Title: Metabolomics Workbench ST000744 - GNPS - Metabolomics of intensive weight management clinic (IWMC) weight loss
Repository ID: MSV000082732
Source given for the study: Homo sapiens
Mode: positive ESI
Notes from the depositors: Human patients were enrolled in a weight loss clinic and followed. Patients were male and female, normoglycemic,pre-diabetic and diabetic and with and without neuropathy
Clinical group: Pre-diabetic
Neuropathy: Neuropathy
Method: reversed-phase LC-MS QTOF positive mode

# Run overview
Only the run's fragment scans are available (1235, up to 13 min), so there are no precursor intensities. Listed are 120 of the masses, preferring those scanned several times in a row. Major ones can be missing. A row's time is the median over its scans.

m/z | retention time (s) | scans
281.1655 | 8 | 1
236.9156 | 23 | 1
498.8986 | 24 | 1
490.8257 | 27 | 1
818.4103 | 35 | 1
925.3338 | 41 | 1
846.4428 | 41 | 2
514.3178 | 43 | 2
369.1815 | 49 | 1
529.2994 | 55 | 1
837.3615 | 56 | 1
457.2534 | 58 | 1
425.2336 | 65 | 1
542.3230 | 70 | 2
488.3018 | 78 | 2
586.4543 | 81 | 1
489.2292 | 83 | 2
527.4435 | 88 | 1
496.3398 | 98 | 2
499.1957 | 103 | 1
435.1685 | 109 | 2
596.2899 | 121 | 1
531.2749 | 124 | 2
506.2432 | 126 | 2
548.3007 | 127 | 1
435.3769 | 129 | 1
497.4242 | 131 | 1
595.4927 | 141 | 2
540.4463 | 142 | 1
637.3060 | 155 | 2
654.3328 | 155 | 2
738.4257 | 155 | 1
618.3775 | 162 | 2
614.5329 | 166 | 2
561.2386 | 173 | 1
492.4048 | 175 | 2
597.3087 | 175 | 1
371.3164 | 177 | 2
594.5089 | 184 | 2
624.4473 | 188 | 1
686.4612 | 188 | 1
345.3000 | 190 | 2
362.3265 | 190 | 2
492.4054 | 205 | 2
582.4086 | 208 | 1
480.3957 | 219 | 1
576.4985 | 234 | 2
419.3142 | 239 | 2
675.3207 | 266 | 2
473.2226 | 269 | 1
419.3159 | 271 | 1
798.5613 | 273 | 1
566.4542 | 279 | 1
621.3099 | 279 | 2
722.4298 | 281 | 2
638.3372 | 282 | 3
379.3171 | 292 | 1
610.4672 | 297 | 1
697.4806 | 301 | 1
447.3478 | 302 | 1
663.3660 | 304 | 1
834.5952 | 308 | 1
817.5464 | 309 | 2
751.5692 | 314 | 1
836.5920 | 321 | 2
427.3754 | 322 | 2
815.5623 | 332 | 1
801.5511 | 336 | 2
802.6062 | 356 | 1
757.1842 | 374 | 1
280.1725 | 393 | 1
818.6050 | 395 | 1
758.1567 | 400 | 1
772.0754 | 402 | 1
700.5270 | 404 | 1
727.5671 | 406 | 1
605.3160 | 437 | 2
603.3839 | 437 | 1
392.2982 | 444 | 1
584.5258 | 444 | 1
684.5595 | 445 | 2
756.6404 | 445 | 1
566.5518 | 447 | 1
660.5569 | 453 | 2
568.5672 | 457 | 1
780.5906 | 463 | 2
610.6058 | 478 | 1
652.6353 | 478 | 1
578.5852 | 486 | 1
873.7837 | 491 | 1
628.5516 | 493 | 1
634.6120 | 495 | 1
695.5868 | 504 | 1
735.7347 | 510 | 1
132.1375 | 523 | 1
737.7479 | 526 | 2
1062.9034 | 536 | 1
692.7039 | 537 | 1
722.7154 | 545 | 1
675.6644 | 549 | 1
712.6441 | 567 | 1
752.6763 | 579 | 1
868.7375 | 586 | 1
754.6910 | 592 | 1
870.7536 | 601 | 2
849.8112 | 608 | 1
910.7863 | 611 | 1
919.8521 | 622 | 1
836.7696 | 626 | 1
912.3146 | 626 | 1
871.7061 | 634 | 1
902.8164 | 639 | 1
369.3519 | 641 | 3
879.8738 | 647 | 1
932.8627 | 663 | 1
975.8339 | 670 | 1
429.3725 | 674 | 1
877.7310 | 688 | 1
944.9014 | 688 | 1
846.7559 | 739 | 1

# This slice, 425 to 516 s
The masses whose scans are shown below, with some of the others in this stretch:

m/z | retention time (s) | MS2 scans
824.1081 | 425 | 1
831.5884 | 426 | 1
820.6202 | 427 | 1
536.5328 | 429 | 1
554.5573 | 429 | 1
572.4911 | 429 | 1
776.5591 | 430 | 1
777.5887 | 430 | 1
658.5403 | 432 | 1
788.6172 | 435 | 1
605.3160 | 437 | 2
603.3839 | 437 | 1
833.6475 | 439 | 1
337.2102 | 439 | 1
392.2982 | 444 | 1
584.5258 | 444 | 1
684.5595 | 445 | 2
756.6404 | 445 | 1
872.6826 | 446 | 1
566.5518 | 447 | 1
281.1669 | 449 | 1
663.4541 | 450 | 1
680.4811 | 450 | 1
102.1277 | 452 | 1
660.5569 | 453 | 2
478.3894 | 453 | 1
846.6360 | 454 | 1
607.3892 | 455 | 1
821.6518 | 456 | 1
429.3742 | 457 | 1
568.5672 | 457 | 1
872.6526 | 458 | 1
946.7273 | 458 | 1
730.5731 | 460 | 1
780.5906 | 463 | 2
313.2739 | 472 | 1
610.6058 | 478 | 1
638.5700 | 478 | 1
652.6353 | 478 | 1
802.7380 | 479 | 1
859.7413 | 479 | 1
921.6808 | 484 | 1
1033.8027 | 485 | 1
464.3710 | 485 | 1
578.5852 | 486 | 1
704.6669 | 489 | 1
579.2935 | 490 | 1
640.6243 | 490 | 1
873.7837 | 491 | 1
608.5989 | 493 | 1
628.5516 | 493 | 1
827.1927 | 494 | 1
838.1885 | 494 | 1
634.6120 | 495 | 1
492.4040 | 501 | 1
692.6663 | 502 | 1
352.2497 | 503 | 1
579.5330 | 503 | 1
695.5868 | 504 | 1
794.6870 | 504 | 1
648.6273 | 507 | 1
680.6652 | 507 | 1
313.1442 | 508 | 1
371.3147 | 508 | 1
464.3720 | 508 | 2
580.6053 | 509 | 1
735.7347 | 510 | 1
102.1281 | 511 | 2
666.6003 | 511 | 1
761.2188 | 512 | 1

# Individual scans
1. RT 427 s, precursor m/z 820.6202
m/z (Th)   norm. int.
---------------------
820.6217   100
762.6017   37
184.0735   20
Ion formula probably C48H87NO7P+. This scan alone may not settle the call.

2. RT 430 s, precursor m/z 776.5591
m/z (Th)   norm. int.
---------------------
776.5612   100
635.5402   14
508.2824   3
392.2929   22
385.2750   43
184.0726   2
A weak lead: PE O-40:7, C45H78NO7P, [M+H]+.
Annotated peaks: 776.5612 = C45H79NO7P+ precursor | 635.5402 = C43H71O3+ | 508.2824 = C27H43NO6P+ | 184.0726 = C5H15NO4P+

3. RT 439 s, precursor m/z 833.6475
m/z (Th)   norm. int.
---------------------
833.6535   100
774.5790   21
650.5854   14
Probably SM 42:3;O2, C47H91N2O6P, as [M+Na]+.
Annotated peaks: 833.6535 = C47H91N2NaO6P+ precursor | 774.5790 = C44H82NNaO6P+ loss of C3H9N

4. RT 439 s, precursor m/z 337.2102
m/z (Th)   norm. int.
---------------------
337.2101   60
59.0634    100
Ion formula probably C18H29N2O4+. Some main peaks are unassigned, so the spectrum may be mixed.

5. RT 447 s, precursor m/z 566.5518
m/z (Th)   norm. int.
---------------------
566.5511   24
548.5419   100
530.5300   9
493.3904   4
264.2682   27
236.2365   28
The ion is C36H72NO3+.

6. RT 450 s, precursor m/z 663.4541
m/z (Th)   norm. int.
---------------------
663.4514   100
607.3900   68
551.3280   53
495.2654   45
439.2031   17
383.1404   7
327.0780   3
Putatively Tris(2,4-di-tert-butylphenyl)phosphate (C42H63O4P, [M+H]+): CC(C)(C)c1ccc(OP(=O)(Oc2ccc(C(C)(C)C)cc2C(C)(C)C)Oc2ccc(C(C)(C)C)cc2C(C)(C)C)c(C(C)(C)C)c1 No standard was run, so an isomer is possible.
Annotated peaks: 663.4514 = C42H64O4P+ precursor | 607.3900 = C38H56O4P+ loss of C4H8 | 551.3280 = C34H48O4P+ | 495.2654 = C30H40O4P+ | 439.2031 = C26H32O4P+ | 383.1404 = C22H24O4P+

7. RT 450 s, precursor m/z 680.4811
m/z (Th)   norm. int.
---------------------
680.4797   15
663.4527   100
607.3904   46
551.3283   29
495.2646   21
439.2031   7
Appears at about the same time as scan 6, and the two masses fit one molecule, C42H63O4P, as [M+H]+ there and [M+NH4]+ here. [M+NH4]+ of C42H63O4P, probably Tris(2,4-di-tert-butylphenyl)phosphate, CC(C)(C)c1ccc(OP(=O)(Oc2ccc(C(C)(C)C)cc2C(C)(C)C)Oc2ccc(C(C)(C)C)cc2C(C)(C)C)c(C(C)(C)C)c1. Likely class: Organic phosphoric acids and derivatives.
Candidates for C42H63O4P [M+NH4]+, with the chance of each: Tris(2,4-di-tert-butylphenyl)phosphate, CC(C)(C)c1ccc(OP(=O)(Oc2ccc(C(C)(C)C)cc2C(C)(C)C)Oc2ccc(C(C)(C)C)cc2C(C)(C)C)c(C(C)(C)C)c1: 0.73 | tris(3,5-ditert-butylphenyl) phosphate, CC(C)(C)c1cc(OP(=O)(Oc2cc(C(C)(C)C)cc(C(C)(C)C)c2)Oc2cc(C(C)(C)C)cc(C(C)(C)C)c2)cc(C(C)(C)C)c1: 0.04 | other: 0.23
Annotated peaks: 680.4797 = C42H67NO4P+ precursor | 663.4527 = C42H64O4P+ loss of NH3 | 607.3904 = C38H56O4P+ loss of C4H11N | 551.3283 = C34H48O4P+ | 495.2646 = C30H40O4P+ | 439.2031 = C26H32O4P+

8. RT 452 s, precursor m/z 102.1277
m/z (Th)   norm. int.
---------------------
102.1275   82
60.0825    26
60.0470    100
Ion formula probably C6H16N+. Some main peaks are unassigned, so the spectrum may be mixed.

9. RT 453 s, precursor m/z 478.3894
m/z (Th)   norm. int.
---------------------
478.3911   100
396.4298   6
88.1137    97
The ion is C29H52NO4+. This scan alone may not settle the call.

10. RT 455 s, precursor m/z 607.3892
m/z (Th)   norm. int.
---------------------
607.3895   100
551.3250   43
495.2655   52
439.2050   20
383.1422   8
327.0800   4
Ion C38H56O4P+, likely [M+H]+ of C38H55O4P; structure open.
Candidates for C38H55O4P [M+H]+, with the chance of each: CC(C)(C)c1ccc(OP(=O)(Oc2ccc(C(C)(C)C)cc2C(C)(C)C)Oc2ccc(C(C)(C)C)cc2C(C)(C)C)cc1 (in silico): 0.16 | (2-tert-butylphenyl) bis(2,4-ditert-butylphenyl) phosphate, CC(C)(C)c1ccc(OP(=O)(Oc2ccccc2C(C)(C)C)Oc2ccc(C(C)(C)C)cc2C(C)(C)C)c(C(C)(C)C)c1: 0.04 | other: 0.80
Annotated peaks: 607.3895 = C38H56O4P+ precursor | 551.3250 = C34H48O4P+ loss of C4H8 | 495.2655 = C30H40O4P+

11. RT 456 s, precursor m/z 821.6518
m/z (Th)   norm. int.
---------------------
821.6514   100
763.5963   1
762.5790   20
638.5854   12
Probably SM 41:2;O2, C46H91N2O6P, as [M+Na]+.
Annotated peaks: 821.6514 = C46H91N2NaO6P+ precursor | 763.5963 = C44H85NaO6P+ loss of C2H6N2 | 762.5790 = C43H82NNaO6P+ loss of C3H9N

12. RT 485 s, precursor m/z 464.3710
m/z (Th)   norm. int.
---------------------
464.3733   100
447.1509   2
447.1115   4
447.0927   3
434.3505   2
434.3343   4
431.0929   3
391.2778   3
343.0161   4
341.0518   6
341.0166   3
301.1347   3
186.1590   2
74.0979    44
Ion formula probably C28H50NO4+. This scan alone may not settle the call.

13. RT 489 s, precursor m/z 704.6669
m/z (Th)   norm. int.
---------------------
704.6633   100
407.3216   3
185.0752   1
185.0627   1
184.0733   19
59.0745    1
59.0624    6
Formula candidates: C47H87NNaO+, score 0.27.

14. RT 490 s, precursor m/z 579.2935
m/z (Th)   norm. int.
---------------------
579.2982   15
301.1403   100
The ion is C32H44NaO8+. This scan alone may not settle the call.
Annotated peaks: 579.2982 = C32H44NaO8+ precursor | 301.1403 = C16H22NaO4+

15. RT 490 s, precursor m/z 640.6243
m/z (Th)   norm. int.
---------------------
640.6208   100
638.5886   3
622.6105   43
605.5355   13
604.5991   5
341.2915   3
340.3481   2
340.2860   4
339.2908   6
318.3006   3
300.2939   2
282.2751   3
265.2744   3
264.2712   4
A weak lead: Cer 40:0;O3, C40H81NO4, [M+H]+.
Annotated peaks: 640.6208 = C40H82NO4+ precursor | 622.6105 = C40H80NO3+ loss of H2O | 604.5991 = C40H78NO2+ loss of 2 H2O | 318.3006 = C18H40NO3+

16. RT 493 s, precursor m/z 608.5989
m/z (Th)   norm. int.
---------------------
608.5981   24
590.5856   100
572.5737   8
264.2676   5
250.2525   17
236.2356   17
A weak lead: Cer 39:1;O2, C39H77NO3, [M+H]+.
Annotated peaks: 608.5981 = C39H78NO3+ precursor | 590.5856 = C39H76NO2+ loss of H2O | 572.5737 = C39H74NO+ loss of 2 H2O | 264.2676 = C18H34N+ | 250.2525 = C17H32N+

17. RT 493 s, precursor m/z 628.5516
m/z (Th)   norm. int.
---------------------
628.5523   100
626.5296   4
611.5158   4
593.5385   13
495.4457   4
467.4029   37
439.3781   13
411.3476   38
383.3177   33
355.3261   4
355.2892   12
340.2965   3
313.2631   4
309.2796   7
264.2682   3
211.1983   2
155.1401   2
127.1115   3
The ion is C37H74NO6+. This scan alone may not settle the call.

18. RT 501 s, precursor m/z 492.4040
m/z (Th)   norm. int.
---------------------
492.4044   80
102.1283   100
Ion formula probably C30H54NO4+.

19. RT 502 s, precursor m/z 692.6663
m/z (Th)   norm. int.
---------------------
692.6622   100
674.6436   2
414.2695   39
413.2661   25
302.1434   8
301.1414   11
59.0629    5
Ion formula probably C43H86N3O3+. This ion alone may not settle the call.

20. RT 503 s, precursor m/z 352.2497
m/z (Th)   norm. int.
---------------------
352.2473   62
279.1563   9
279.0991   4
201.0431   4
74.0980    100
Ion formula probably C20H34NO4+. This scan alone may not settle the call.

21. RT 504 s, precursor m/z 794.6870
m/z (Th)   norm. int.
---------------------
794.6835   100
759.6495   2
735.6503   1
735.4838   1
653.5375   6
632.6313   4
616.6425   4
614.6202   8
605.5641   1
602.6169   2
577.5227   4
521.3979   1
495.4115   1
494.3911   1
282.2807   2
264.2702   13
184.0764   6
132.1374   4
Neutral losses: H2O + NH3 to 759.6495, C6H10O5 to 632.6313. Small ions: 132.1374 C7H18NO+.

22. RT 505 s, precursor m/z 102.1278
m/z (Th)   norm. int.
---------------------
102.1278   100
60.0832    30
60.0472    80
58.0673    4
Ion formula probably C6H16N+.

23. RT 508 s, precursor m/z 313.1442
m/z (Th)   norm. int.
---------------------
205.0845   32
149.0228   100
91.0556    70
The ion is C19H21O4+. This scan alone may not settle the call.

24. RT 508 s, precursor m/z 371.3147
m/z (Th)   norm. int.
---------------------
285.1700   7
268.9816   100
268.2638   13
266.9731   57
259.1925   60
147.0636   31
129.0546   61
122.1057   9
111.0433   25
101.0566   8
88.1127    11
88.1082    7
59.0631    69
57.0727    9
Small ions: 129.0546 C6H9O3+, 88.1127 C5H14N+.

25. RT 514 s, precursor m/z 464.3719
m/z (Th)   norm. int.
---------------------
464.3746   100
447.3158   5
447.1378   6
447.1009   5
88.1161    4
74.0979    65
Ion formula probably C28H50NO4+. This scan alone may not settle the call.

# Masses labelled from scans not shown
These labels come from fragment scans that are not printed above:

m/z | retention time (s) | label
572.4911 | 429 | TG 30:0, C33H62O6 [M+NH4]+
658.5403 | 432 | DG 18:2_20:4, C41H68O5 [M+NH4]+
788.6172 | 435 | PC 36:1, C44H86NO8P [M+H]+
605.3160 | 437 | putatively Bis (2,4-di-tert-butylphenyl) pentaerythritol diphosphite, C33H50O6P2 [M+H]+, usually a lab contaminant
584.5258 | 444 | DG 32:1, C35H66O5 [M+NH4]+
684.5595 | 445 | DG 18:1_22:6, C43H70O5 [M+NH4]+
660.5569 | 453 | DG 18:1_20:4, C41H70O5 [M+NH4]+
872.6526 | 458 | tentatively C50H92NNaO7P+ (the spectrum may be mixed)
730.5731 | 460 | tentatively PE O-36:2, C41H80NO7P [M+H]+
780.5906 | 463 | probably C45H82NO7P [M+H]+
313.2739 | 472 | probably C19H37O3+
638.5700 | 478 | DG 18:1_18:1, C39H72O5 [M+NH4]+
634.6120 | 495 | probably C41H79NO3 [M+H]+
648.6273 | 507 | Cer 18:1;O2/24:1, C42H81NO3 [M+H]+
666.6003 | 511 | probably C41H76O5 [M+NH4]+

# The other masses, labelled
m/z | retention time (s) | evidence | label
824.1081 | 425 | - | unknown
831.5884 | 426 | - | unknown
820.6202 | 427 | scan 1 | tentatively C48H87NO7P+
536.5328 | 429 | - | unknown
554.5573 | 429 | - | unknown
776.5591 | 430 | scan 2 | tentatively PE O-40:7, C45H78NO7P [M+H]+
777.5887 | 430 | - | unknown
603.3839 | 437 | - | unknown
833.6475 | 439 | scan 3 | likely SM 42:3;O2, C47H91N2O6P [M+Na]+
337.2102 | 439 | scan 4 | tentatively C18H29N2O4+ (the spectrum may be mixed)
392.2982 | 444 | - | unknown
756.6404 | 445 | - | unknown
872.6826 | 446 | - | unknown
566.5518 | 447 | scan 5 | probably C36H72NO3+
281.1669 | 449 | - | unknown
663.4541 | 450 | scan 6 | putatively Tris(2,4-di-tert-butylphenyl)phosphate, C42H63O4P [M+H]+, usually a lab contaminant
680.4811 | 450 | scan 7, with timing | probably [M+NH4]+ of the molecule that gives 663.4541 (putatively Tris(2,4-di-tert-butylphenyl)phosphate), usually a lab contaminant
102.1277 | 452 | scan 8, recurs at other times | tentatively C6H16N+ (the spectrum may be mixed) (perhaps background, or a peak's tail)
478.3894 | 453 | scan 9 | probably C29H52NO4+
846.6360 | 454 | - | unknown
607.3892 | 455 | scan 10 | probably C38H55O4P [M+H]+
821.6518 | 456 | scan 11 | likely SM 41:2;O2, C46H91N2O6P [M+Na]+
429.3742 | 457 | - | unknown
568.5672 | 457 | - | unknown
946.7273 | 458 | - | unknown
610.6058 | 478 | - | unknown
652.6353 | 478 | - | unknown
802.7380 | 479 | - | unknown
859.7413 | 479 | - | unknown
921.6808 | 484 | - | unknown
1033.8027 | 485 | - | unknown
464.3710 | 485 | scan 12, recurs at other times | tentatively C28H50NO4+ (perhaps background, or a peak's tail)
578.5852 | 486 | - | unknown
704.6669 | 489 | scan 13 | unknown
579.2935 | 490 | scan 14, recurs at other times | probably C32H44NaO8+ (perhaps background, or a peak's tail)
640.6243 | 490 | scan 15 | tentatively Cer 40:0;O3, C40H81NO4 [M+H]+
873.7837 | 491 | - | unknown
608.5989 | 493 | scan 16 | tentatively Cer 39:1;O2, C39H77NO3 [M+H]+
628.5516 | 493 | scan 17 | probably C37H74NO6+
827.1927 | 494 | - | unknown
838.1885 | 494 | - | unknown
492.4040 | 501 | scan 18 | tentatively C30H54NO4+
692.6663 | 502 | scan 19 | tentatively C43H86N3O3+
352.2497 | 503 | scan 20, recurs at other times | tentatively C20H34NO4+ (perhaps background, or a peak's tail)
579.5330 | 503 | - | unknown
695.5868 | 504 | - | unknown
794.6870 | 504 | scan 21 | unknown
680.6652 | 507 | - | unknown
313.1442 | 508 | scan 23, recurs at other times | probably C19H21O4+ (perhaps background, or a peak's tail)
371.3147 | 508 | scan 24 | unknown
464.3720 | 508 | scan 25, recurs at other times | tentatively C28H50NO4+ (perhaps background, or a peak's tail)
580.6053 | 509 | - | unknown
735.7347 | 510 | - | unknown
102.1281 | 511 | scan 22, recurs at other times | tentatively C6H16N+ (perhaps background, or a peak's tail)
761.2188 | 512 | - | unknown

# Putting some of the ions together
- At 450 s, 2 masses probably come from one molecule, putatively Tris(2,4-di-tert-butylphenyl)phosphate (C42H63O4P), usually a lab contaminant: 663.4541 [M+H]+ and 680.4811 [M+NH4]+.